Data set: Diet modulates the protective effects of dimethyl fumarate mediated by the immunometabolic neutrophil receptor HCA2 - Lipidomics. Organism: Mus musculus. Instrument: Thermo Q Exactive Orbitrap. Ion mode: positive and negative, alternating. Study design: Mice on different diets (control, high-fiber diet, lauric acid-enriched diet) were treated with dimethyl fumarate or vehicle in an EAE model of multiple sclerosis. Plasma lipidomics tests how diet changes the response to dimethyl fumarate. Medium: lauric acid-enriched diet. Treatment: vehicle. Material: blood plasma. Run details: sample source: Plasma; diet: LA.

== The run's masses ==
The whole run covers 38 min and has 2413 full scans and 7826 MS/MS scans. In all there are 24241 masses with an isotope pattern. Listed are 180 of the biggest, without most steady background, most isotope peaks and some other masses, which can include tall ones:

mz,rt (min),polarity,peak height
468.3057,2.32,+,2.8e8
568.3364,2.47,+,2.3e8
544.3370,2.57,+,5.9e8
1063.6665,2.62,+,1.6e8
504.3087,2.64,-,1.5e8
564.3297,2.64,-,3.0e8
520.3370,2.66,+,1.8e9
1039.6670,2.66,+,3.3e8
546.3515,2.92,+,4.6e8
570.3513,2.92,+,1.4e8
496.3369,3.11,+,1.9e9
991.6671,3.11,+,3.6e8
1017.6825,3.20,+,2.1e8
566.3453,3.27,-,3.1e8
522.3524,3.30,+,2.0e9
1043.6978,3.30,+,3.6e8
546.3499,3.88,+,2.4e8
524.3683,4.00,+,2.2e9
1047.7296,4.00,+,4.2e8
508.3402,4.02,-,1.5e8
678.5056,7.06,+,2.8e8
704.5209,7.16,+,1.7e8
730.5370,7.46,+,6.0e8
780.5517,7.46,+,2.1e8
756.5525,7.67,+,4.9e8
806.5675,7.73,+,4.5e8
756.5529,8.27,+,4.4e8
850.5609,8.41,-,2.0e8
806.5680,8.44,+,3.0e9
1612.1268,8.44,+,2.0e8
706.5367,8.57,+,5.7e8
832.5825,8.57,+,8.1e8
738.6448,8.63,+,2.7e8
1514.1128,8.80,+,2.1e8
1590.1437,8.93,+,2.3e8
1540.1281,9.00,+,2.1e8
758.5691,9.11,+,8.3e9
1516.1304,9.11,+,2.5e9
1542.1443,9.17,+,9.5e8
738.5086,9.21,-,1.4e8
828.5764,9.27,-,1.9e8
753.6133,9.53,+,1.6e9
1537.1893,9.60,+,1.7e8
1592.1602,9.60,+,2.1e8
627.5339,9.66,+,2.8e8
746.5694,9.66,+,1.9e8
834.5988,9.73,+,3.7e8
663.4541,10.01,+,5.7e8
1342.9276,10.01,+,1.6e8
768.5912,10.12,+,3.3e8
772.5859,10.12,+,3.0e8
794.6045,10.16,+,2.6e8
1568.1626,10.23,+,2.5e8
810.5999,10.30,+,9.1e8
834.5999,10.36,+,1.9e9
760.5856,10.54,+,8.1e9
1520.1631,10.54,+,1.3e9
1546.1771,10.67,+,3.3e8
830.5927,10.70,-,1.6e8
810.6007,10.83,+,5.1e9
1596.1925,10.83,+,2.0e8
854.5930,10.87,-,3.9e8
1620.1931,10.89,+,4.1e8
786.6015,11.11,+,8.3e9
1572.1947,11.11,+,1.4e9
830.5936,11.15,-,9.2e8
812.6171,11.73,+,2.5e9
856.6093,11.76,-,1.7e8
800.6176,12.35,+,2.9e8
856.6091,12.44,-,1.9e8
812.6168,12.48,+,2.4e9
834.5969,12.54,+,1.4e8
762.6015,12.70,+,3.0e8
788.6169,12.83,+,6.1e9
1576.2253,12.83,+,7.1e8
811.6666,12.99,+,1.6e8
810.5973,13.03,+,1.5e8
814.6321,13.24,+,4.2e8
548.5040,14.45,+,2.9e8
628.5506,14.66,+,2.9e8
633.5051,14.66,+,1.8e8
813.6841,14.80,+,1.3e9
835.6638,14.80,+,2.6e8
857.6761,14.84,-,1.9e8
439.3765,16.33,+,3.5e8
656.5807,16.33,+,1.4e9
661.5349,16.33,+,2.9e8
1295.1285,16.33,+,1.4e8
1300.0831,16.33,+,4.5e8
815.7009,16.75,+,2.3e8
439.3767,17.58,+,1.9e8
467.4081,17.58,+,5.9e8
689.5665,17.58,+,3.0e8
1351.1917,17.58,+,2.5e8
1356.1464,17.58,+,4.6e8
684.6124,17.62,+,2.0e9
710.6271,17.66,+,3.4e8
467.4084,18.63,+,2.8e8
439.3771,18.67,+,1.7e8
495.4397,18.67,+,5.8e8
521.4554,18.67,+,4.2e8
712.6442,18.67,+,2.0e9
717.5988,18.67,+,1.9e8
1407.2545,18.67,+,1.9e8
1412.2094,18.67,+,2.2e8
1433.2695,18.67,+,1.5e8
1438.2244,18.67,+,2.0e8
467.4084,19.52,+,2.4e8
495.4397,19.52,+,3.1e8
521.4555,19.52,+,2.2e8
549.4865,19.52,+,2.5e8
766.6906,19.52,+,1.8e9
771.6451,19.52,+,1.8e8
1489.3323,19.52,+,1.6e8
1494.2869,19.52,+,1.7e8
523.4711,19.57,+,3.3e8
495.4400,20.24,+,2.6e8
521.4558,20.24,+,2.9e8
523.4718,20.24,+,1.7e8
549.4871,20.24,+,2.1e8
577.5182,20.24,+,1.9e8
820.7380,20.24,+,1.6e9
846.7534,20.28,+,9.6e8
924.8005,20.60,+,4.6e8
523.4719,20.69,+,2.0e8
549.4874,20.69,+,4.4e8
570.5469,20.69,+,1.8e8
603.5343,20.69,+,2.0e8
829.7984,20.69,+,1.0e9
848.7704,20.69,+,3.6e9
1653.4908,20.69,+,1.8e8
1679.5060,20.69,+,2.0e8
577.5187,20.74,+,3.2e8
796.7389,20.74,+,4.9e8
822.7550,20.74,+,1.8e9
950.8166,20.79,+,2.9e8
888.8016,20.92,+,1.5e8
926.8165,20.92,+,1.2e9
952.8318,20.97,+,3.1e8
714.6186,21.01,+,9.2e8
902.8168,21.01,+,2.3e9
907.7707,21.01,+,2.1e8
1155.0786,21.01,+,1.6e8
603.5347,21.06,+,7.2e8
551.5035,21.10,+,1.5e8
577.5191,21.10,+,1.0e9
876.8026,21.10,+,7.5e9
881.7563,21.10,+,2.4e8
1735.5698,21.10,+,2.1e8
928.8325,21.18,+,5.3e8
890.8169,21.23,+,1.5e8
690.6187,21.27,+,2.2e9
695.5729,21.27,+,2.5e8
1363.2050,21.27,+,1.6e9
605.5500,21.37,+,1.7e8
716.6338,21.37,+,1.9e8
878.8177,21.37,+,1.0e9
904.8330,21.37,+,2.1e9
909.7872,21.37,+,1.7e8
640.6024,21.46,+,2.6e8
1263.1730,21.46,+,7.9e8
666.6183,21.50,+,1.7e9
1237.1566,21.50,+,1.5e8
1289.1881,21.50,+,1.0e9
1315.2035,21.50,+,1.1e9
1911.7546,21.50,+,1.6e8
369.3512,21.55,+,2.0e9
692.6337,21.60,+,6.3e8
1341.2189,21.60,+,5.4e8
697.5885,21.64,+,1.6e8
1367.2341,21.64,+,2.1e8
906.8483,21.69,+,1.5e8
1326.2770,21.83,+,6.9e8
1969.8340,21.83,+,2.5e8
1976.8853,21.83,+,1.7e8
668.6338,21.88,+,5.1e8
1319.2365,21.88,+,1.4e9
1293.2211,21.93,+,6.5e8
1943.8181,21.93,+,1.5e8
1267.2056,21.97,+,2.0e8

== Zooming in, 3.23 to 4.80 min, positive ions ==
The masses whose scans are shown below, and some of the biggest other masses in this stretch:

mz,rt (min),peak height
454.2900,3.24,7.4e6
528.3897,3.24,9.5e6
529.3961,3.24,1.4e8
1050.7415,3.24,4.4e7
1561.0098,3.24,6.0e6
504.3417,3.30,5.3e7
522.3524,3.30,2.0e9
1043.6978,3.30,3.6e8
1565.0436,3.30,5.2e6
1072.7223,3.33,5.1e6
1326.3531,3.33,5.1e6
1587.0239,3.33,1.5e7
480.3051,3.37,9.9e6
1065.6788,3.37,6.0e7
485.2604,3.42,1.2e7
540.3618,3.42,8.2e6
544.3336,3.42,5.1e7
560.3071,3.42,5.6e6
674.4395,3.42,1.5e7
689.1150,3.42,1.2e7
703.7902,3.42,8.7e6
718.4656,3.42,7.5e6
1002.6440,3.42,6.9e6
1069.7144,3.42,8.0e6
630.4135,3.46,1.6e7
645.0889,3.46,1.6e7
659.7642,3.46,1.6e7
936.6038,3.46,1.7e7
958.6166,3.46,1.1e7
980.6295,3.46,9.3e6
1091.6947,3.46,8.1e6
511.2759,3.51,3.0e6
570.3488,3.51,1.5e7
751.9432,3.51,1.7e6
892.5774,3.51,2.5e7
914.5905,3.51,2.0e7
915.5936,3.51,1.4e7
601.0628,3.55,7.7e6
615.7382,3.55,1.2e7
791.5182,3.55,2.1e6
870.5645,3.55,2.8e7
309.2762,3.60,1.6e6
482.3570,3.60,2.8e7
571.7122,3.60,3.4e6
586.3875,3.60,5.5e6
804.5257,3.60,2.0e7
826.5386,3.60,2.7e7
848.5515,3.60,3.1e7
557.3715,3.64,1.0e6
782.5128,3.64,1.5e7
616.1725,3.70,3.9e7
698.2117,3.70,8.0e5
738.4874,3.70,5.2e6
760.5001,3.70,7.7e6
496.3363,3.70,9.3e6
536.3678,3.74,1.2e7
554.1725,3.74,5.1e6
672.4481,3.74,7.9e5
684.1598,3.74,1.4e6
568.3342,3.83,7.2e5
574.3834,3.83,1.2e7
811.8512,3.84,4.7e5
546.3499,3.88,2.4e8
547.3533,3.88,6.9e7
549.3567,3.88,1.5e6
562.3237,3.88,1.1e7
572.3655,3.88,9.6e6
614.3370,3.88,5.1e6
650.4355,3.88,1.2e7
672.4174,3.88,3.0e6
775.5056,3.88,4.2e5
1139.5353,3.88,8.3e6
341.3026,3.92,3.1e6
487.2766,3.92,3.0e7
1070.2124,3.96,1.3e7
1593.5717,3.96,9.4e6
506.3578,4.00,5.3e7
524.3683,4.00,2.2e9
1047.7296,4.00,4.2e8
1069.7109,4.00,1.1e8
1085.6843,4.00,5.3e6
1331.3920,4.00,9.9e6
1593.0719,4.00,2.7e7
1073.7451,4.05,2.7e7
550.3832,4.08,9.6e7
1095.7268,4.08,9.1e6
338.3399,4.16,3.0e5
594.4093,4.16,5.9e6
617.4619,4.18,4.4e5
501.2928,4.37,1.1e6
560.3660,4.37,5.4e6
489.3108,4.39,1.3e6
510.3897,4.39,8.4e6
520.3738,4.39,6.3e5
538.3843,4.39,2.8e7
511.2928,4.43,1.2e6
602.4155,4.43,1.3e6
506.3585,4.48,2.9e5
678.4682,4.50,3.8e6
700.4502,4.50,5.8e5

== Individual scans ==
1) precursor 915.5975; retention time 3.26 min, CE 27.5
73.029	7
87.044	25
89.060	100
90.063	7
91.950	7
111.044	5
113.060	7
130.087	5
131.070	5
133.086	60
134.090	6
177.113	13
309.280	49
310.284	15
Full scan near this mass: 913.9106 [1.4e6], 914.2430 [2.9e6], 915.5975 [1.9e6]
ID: By mass alone: 89.060 C4H9O2+, 87.044 C4H7O2+, 73.029 C3H5O2+. Possible markers: 89.060 (polyethylene glycol unit). No formula scored well. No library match.

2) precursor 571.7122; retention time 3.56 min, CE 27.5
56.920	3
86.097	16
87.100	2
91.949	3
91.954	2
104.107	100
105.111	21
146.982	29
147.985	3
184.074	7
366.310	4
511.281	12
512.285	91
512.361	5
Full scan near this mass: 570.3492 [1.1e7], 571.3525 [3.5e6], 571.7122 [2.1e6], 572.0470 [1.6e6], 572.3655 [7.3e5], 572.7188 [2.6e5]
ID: By mass alone: 104.107 C5H14NO+, 86.097 C5H12N+. Possible markers: 104.107 (choline). No formula scored well. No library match. The spectrum may be mixed.

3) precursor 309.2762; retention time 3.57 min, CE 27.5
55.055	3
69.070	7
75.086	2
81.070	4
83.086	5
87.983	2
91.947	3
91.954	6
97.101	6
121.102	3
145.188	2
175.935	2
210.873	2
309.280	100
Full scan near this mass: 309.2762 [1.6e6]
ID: Ion formula C20H37O2+; adduct and structure open. (p = 0.98).
Ranked candidates for C20H36O2 [M+H]+:
  0.12 1-oxacyclohenicos-11-en-2-one, O=C1CCCCCCCCC=CCCCCCCCCCO1
  0.88 something else

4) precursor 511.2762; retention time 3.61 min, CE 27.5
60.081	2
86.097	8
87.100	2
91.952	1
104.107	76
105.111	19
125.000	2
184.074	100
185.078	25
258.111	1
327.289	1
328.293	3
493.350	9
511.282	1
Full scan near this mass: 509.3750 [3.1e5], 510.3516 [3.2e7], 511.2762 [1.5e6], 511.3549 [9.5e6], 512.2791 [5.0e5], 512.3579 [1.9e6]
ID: By mass alone: 104.107 C5H14NO+, 86.097 C5H12N+. Possible markers: 104.107 (choline). No formula scored well. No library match. The spectrum may be mixed.

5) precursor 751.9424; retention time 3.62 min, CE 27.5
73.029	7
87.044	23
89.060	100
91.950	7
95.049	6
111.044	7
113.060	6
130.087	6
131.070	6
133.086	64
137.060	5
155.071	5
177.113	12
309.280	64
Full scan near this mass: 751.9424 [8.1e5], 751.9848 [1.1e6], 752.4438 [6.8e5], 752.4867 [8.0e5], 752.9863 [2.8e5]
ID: By mass alone: 89.060 C4H9O2+, 87.044 C4H7O2+, 73.029 C3H5O2+. Possible markers: 89.060 (polyethylene glycol unit). No formula scored well. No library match. The spectrum may be mixed.

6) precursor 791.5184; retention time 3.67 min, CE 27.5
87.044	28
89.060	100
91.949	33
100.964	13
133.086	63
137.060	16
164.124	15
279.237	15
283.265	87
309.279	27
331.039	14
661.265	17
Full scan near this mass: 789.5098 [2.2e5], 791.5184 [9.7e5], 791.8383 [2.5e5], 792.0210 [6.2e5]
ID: By mass alone: 89.060 C4H9O2+, 87.044 C4H7O2+. Possible markers: 89.060 (polyethylene glycol unit). No formula scored well. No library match.

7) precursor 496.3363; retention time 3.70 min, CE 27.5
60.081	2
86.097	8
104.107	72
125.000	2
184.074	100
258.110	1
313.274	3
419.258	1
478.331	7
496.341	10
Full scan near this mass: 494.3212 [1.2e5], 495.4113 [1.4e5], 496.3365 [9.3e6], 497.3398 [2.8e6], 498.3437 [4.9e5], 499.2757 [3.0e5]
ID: Lipid LPC 16:0 (C24H51NO7P, [M]+), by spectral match. Class: lysophosphatidylcholine.

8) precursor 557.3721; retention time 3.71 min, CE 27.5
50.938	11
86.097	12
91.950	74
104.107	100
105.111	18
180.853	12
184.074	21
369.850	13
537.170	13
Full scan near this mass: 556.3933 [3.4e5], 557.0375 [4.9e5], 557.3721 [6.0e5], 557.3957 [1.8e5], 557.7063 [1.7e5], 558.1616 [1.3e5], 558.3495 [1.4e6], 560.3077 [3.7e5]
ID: By mass alone: 104.107 C5H14NO+, 86.097 C5H12N+. Possible markers: 104.107 (choline). No formula scored well. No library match. The spectrum may be mixed.

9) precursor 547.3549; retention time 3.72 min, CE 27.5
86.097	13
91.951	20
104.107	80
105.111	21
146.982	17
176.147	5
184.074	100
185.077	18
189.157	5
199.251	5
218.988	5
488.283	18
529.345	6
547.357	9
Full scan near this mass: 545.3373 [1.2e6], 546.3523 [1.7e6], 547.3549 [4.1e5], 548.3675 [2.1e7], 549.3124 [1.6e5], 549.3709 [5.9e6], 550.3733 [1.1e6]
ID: Mass differences fit C3H9N to 488.283. Ion formula C26H54NNaO7P+; adduct and structure open. (p = 0.97) Class: Glycerophospholipids. The selected precursor is its M+1 isotope peak.

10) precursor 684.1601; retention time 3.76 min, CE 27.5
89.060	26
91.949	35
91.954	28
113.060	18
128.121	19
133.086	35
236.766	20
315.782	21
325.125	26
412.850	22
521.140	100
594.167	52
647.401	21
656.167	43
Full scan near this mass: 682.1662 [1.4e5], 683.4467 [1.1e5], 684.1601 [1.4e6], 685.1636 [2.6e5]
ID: Mass differences fit CO to 656.167. By mass alone: 89.060 C4H9O2+. Possible markers: 89.060 (polyethylene glycol unit). No formula scored well. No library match.

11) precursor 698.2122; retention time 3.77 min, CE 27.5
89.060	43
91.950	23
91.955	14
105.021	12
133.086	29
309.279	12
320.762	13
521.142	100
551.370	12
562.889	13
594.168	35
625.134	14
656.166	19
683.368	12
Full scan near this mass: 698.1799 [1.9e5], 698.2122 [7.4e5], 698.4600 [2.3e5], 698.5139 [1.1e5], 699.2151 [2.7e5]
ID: Mass differences fit C3H6 to 656.166. By mass alone: 89.060 C4H9O2+. Possible markers: 89.060 (polyethylene glycol unit). No formula scored well. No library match.

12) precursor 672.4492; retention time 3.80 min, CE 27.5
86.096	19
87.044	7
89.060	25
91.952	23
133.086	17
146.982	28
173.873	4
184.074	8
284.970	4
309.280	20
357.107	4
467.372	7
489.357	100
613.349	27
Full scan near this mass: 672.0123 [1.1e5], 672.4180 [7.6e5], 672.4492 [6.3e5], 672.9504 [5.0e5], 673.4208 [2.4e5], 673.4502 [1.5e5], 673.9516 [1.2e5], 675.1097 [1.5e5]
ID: By mass alone: 89.060 C4H9O2+, 87.044 C4H7O2+, 86.096 C5H12N+. Possible markers: 89.060 (polyethylene glycol unit). No formula scored well. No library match. The spectrum may be mixed.

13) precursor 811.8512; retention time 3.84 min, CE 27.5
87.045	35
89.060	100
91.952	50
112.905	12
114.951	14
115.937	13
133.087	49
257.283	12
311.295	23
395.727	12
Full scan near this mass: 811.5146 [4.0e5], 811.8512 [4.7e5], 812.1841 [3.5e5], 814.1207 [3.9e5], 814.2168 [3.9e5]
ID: By mass alone: 89.060 C4H9O2+, 87.045 C4H7O2+. Possible markers: 89.060 (polyethylene glycol unit). No formula scored well. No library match. The spectrum may be mixed.

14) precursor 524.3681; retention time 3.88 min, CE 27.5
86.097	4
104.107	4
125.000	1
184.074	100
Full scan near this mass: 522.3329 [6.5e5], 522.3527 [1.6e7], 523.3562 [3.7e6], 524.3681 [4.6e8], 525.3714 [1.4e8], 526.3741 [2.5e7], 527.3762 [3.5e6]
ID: Ion formula C26H55NO7P+; adduct and structure open. (p = 1.00) Class: Glycerophospholipids.

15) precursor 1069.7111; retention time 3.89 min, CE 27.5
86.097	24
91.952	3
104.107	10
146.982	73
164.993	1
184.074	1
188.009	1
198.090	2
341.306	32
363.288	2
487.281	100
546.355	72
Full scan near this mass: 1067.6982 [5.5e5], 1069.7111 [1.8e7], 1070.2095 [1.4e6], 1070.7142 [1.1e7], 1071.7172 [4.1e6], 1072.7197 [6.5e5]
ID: Elutes with scan 14, and together they fit one molecule, C26H54NO7P, as [M+H]+ there and [2M+Na]+ here. That would make the ion C52H108N2NaO14P2+.

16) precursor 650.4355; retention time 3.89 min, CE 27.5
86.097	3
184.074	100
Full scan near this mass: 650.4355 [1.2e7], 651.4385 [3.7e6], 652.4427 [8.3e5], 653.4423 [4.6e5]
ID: Ion formula C33H65NO9P+; adduct and structure open. (p = 1.00) Class: Glycerophospholipids.

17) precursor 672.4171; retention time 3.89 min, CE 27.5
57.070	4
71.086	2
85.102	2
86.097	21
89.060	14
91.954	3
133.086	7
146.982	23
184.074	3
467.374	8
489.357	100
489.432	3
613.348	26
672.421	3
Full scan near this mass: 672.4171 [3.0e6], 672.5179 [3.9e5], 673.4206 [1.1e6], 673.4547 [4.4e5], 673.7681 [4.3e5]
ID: Mass differences fit C3H9N to 613.348. A weak lead: PC 25:1;O, C33H64NO9P, [M+Na]+. (p = 0.65)

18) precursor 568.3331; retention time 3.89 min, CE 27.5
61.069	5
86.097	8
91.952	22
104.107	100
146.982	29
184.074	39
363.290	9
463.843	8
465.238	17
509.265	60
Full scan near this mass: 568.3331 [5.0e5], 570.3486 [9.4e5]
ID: Ion C28H52NNaO7P+, likely [M+Na]+ of C28H52NO7P; structure open. (p = 0.75) Class: Glycerophospholipids.

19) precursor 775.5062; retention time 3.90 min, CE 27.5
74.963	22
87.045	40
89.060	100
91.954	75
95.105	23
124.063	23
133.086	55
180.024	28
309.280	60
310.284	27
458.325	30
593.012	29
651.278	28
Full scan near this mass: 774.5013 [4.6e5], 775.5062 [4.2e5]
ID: By mass alone: 89.060 C4H9O2+, 87.045 C4H7O2+. Possible markers: 89.060 (polyethylene glycol unit). No formula scored well. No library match.

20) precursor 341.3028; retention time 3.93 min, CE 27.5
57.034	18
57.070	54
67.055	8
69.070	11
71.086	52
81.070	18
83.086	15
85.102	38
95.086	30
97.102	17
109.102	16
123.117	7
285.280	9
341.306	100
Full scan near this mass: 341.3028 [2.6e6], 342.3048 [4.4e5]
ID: Ion formula C21H41O3+; adduct and structure open. (p = 1.00) Class: Glycerolipids.

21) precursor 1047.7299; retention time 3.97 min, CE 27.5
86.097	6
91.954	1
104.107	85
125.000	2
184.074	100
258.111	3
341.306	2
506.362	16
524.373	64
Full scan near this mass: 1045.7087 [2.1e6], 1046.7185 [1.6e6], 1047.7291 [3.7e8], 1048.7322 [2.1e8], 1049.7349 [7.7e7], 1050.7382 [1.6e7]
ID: Elutes with scan 14, and the two masses fit one molecule, C26H54NO7P, as [M+H]+ there and [2M+H]+ here. That would make the ion C52H109N2O14P2+.

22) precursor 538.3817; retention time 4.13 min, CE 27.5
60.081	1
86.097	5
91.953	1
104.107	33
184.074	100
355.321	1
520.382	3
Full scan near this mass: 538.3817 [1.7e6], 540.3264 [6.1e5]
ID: A weak lead: LPC 19:0, C27H56NO7P, [M+H]+. (p = 0.54)

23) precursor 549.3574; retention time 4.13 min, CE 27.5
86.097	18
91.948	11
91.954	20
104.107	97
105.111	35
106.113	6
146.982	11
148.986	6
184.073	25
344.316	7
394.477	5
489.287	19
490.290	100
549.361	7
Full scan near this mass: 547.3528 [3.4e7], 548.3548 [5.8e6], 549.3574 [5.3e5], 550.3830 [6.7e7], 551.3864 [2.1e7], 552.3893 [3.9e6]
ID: By mass alone: 104.107 C5H14NO+, 86.097 C5H12N+. Possible markers: 104.107 (choline). No formula scored well. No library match.

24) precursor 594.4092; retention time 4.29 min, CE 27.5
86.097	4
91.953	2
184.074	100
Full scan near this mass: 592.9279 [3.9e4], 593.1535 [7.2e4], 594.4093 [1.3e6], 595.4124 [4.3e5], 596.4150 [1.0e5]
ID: Ion C30H61NO8P+, likely [M+H]+ of C30H60NO8P; structure open. (p = 0.87) Class: Glycerophospholipids. This scan alone may not settle the call.

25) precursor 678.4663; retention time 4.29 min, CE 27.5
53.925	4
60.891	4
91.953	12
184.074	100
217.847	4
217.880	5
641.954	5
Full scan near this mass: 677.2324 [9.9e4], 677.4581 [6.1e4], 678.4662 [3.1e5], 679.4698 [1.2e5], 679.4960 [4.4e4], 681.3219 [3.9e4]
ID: A weak lead: PC 27:1;O, C35H68NO9P, [M+H]+. Another ion of the same compound would help confirm this. (p = 0.57)

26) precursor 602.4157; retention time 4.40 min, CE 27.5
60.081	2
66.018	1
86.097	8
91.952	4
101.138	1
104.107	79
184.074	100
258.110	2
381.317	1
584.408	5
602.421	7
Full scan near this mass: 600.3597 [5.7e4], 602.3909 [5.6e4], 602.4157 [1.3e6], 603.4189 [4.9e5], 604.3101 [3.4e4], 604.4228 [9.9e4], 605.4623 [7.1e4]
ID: Fragments are those of a lysophosphatidylcholine. Mass fits LPC 24:3, C32H60NO7P, as [M+H]+.

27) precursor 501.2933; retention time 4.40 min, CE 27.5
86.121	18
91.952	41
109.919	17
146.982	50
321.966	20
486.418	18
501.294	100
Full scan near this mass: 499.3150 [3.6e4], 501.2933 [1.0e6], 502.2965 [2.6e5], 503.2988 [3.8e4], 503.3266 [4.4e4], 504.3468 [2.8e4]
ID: Ion formula C24H47NaO7P+; adduct and structure open. Another ion of the same compound would help confirm this.

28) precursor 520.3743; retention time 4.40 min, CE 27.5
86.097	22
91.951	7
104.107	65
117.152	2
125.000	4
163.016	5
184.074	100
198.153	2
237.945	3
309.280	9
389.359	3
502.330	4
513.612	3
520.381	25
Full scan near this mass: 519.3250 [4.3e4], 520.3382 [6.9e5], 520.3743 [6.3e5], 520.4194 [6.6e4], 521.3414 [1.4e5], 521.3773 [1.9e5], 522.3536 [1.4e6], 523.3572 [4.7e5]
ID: This mass peaks at the same time as that of scan 22, and the two masses fit one molecule, C27H56NO7P, as [M+H]+ there and [M+H-H2O]+ here. The ion is then C27H55NO6P+.

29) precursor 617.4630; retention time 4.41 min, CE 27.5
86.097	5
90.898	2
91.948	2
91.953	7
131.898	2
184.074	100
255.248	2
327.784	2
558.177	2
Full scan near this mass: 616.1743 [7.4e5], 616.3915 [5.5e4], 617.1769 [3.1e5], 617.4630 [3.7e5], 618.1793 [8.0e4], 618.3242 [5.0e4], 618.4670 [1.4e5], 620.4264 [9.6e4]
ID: Fragments are those of a sphingomyelin. Mass fits SM 28:2;O2, C33H65N2O6P, as [M+H]+. Only the total of carbons and double bonds is known.

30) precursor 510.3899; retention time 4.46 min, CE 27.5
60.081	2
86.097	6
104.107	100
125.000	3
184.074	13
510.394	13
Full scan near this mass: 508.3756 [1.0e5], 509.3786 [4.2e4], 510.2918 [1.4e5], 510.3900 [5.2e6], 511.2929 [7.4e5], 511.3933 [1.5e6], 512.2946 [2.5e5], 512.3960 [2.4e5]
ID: Probably LPC O-18:0, C26H56NO6P, as [M+H]+. (p = 0.76)

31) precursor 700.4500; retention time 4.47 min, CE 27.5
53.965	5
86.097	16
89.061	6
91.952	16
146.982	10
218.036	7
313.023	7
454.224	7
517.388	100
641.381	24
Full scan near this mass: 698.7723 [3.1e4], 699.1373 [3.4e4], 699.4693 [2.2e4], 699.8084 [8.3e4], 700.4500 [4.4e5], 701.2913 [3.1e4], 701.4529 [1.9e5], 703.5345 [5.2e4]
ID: Appears at about the same time as scan 25, and together they fit one molecule, C35H68NO9P, as [M+H]+ there and [M+Na]+ here. Mass differences fit C3H9N to 641.381. Probably PC 27:1;O, C35H68NO9P, as [M+Na]+. (p = 0.84)

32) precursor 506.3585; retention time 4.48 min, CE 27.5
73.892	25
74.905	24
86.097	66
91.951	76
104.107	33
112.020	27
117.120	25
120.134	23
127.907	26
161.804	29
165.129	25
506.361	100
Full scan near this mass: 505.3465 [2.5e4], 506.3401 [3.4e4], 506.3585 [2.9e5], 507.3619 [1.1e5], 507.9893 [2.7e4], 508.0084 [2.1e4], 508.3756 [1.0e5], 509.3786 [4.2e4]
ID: Ion formula C26H53NO6P+; adduct and structure open. This scan alone may not settle the call. Much of the strong signal is not assigned to this ion.

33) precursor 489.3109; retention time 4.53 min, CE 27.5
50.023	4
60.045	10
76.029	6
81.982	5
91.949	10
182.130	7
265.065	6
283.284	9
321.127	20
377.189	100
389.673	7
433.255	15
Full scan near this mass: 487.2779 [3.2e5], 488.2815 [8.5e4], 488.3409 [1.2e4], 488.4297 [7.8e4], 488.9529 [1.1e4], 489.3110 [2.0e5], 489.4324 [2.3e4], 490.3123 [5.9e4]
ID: Ion C29H46O4P+, likely [M+H]+ of C29H45O4P; structure open. (p = 0.89).
Ranked candidates for C29H45O4P [M+H]+:
  0.37 bis(2,4-ditert-butylphenyl) methyl phosphate, COP(=O)(Oc1ccc(C(C)(C)C)cc1C(C)(C)C)Oc1ccc(C(C)(C)C)cc1C(C)(C)C
  0.63 something else

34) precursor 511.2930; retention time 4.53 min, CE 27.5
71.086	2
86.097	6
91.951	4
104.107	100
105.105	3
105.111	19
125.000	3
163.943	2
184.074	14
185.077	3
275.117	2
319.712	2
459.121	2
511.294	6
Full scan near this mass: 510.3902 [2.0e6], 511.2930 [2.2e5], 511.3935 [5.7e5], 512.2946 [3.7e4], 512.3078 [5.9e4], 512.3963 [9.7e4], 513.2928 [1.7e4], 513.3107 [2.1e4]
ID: Comes out with scan 33, and together they fit one molecule, C29H45O4P, as [M+H]+ there and [M+Na]+ here. That would make the ion C29H45NaO4P+.

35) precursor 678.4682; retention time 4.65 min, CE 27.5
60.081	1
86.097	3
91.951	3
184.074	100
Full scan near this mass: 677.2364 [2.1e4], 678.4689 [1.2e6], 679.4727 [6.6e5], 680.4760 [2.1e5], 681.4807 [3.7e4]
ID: Elutes with scan 31, and together they fit one molecule, C35H68NO9P, as [M+Na]+ there and [M+H]+ here. So this ion is probably C35H69NO9P+.

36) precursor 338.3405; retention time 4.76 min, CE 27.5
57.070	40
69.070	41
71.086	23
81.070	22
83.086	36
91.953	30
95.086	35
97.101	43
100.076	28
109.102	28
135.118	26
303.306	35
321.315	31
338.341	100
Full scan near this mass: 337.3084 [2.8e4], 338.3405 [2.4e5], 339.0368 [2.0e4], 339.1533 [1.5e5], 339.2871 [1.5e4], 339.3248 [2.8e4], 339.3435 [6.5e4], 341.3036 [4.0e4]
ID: Ion C22H44NO+, likely [M+H]+ of C22H43NO; structure open. (p = 0.70)

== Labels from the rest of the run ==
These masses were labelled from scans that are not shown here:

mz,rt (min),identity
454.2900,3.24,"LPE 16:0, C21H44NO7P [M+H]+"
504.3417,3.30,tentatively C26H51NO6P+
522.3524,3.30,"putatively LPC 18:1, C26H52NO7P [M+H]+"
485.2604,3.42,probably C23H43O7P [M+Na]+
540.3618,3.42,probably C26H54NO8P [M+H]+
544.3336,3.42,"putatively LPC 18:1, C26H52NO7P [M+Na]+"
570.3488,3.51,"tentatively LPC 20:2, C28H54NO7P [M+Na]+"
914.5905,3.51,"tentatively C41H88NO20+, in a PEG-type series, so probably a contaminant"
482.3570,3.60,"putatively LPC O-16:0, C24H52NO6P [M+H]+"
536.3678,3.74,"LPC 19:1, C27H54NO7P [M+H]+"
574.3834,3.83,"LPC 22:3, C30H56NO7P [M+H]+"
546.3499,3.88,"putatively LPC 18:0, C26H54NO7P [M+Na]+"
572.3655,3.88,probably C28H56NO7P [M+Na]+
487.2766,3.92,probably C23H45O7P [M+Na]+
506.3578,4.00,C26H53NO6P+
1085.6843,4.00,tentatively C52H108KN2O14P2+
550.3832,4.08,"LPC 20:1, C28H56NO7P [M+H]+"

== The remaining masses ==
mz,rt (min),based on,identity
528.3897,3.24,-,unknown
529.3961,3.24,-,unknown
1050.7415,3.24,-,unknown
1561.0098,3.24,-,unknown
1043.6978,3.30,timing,probably [2M+H]+ of the molecule that gives 522.3524 (putatively LPC 18:1)
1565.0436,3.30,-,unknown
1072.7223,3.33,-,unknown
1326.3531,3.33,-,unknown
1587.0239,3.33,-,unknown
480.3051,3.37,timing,probably [M+NH4]+ of the molecule that gives 485.2604 (C23H43O7P)
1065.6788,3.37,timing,probably [2M+Na]+ of the molecule that gives 522.3524 (putatively LPC 18:1)
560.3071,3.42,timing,probably [M+K]+ of the molecule that gives 544.3336 (putatively LPC 18:1)
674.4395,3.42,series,"probably a PEG-type polymer or detergent, one of a series with steps of C2H4O"
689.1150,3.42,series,"probably a PEG-type polymer or detergent, one of a series with steps of C2H4O"
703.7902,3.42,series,"probably a PEG-type polymer or detergent, one of a series with steps of C2H4O"
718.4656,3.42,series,"probably a PEG-type polymer or detergent, one of a series with steps of C2H4O"
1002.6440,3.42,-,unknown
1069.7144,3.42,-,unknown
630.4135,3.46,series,"probably a PEG-type polymer or detergent, one of a series with steps of C2H4O"
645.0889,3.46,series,"probably a PEG-type polymer or detergent, one of a series with steps of C2H4O"
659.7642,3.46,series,"probably a PEG-type polymer or detergent, one of a series with steps of C2H4O"
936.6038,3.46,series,"probably a PEG-type polymer or detergent, one of a series with steps of C2H4O"
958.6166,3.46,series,"probably a PEG-type polymer or detergent, one of a series with steps of C2H4O"
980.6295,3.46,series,"probably a PEG-type polymer or detergent, one of a series with steps of C2H4O"
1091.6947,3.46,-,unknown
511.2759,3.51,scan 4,unknown
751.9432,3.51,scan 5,unknown
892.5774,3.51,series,"probably a PEG-type polymer or detergent, one of a series with steps of C2H4O"
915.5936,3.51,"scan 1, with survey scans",probably an isotope peak of 914.5905
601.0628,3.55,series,"probably a PEG-type polymer or detergent, one of a series with steps of C2H4O"
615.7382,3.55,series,"probably a PEG-type polymer or detergent, one of a series with steps of C2H4O"
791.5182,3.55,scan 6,unknown
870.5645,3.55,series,"probably a PEG-type polymer or detergent, one of a series with steps of C2H4O"
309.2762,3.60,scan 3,C20H37O2+
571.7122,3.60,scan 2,unknown
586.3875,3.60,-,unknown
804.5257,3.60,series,"probably a PEG-type polymer or detergent, one of a series with steps of C2H4O"
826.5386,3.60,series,"probably a PEG-type polymer or detergent, one of a series with steps of C2H4O"
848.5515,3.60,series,"probably a PEG-type polymer or detergent, one of a series with steps of C2H4O"
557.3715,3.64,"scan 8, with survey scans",probably an isotope peak of 557.0364
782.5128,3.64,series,"probably a PEG-type polymer or detergent, one of a series with steps of C2H4O"
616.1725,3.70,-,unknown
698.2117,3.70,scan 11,unknown
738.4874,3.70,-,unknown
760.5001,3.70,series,"probably a PEG-type polymer or detergent, one of a series with steps of C2H4O"
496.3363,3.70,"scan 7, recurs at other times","putatively LPC 16:0, C24H51NO7P [M]+ (perhaps background, or a peak's tail)"
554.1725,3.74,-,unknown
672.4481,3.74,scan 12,unknown
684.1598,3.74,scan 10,unknown
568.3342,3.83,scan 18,probably C28H52NO7P [M+Na]+
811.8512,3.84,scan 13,unknown
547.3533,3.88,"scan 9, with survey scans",probably an isotope peak of 546.3499
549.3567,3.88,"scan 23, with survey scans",probably an isotope peak of 546.3499
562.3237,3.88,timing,probably [M+K]+ of the molecule that gives 546.3499 (putatively LPC 18:0)
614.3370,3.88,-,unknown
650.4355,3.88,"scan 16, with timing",probably [M+H]+ of the molecule that gives 672.4174 (tentatively PC 25:1;O)
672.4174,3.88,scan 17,"tentatively PC 25:1;O, C33H64NO9P [M+Na]+"
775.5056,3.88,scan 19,unknown
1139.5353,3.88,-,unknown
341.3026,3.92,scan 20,C21H41O3+
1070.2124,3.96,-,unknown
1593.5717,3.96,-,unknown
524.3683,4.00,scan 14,"C26H55NO7P+, which with 1047.7296 and 1069.7109 fits [M+H]+ of C26H54NO7P"
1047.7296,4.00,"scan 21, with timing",probably [2M+H]+ of the molecule that gives 524.3683 (C26H54NO7P)
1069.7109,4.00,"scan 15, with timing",probably [2M+Na]+ of the molecule that gives 524.3683 (C26H54NO7P)
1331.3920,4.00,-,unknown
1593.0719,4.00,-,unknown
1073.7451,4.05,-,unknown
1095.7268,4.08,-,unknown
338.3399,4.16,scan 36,probably C22H43NO [M+H]+
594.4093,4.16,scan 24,probably C30H60NO8P [M+H]+
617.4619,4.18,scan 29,"SM 28:2;O2, C33H65N2O6P [M+H]+"
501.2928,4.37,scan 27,probably C24H47NaO7P+
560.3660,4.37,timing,probably [M+Na]+ of the molecule that gives 538.3843 (tentatively LPC 19:0)
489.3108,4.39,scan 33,probably C29H45O4P [M+H]+
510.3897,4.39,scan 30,"likely LPC O-18:0, C26H56NO6P [M+H]+"
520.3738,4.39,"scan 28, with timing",probably [M+H-H2O]+ of the molecule that gives 538.3843 (tentatively LPC 19:0)
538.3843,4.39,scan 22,"tentatively LPC 19:0, C27H56NO7P [M+H]+"
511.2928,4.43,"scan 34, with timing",probably [M+Na]+ of the molecule that gives 489.3108 (C29H45O4P)
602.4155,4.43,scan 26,"LPC 24:3, C32H60NO7P [M+H]+"
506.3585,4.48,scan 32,probably C26H53NO6P+ (the spectrum may be mixed)
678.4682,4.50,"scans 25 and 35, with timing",probably [M+H]+ of the molecule that gives 700.4502 (likely PC 27:1;O)
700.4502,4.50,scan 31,"likely PC 27:1;O, C35H68NO9P [M+Na]+"

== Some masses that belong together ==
- At 3.30 min, 3 masses probably come from one molecule, putatively LPC 18:1 (C26H52NO7P): 522.3524 [M+H]+, 1043.6978 [2M+H]+ and 1065.6788 [2M+Na]+.
- At 3.42 min, 2 masses probably come from one molecule, putatively LPC 18:1 (C26H52NO7P): 544.3336 [M+Na]+ and 560.3071 [M+K]+.
- At 3.42 min, 2 masses probably come from one molecule, C23H43O7P: 485.2604 [M+Na]+ and 480.3051 [M+NH4]+.
- At 3.88 min, 2 masses probably come from one molecule, putatively LPC 18:0 (C26H54NO7P): 546.3499 [M+Na]+ and 562.3237 [M+K]+.
- At 3.88 min, 2 masses probably come from one molecule, tentatively PC 25:1;O (C33H64NO9P): 672.4174 [M+Na]+ and 650.4355 [M+H]+.
- At 4.00 min, 3 masses probably come from one molecule, C26H54NO7P: 524.3683 [M+H]+, 1047.7296 [2M+H]+ and 1069.7109 [2M+Na]+.
- At 4.39 min, 3 masses probably come from one molecule, tentatively LPC 19:0 (C27H56NO7P): 538.3843 [M+H]+, 560.3660 [M+Na]+ and 520.3738 [M+H-H2O]+.
- At 4.39 min, 2 masses probably come from one molecule, C29H45O4P: 489.3108 [M+H]+ and 511.2928 [M+Na]+.
- At 4.50 min, 2 masses probably come from one molecule, likely PC 27:1;O (C35H68NO9P): 700.4502 [M+Na]+ and 678.4682 [M+H]+.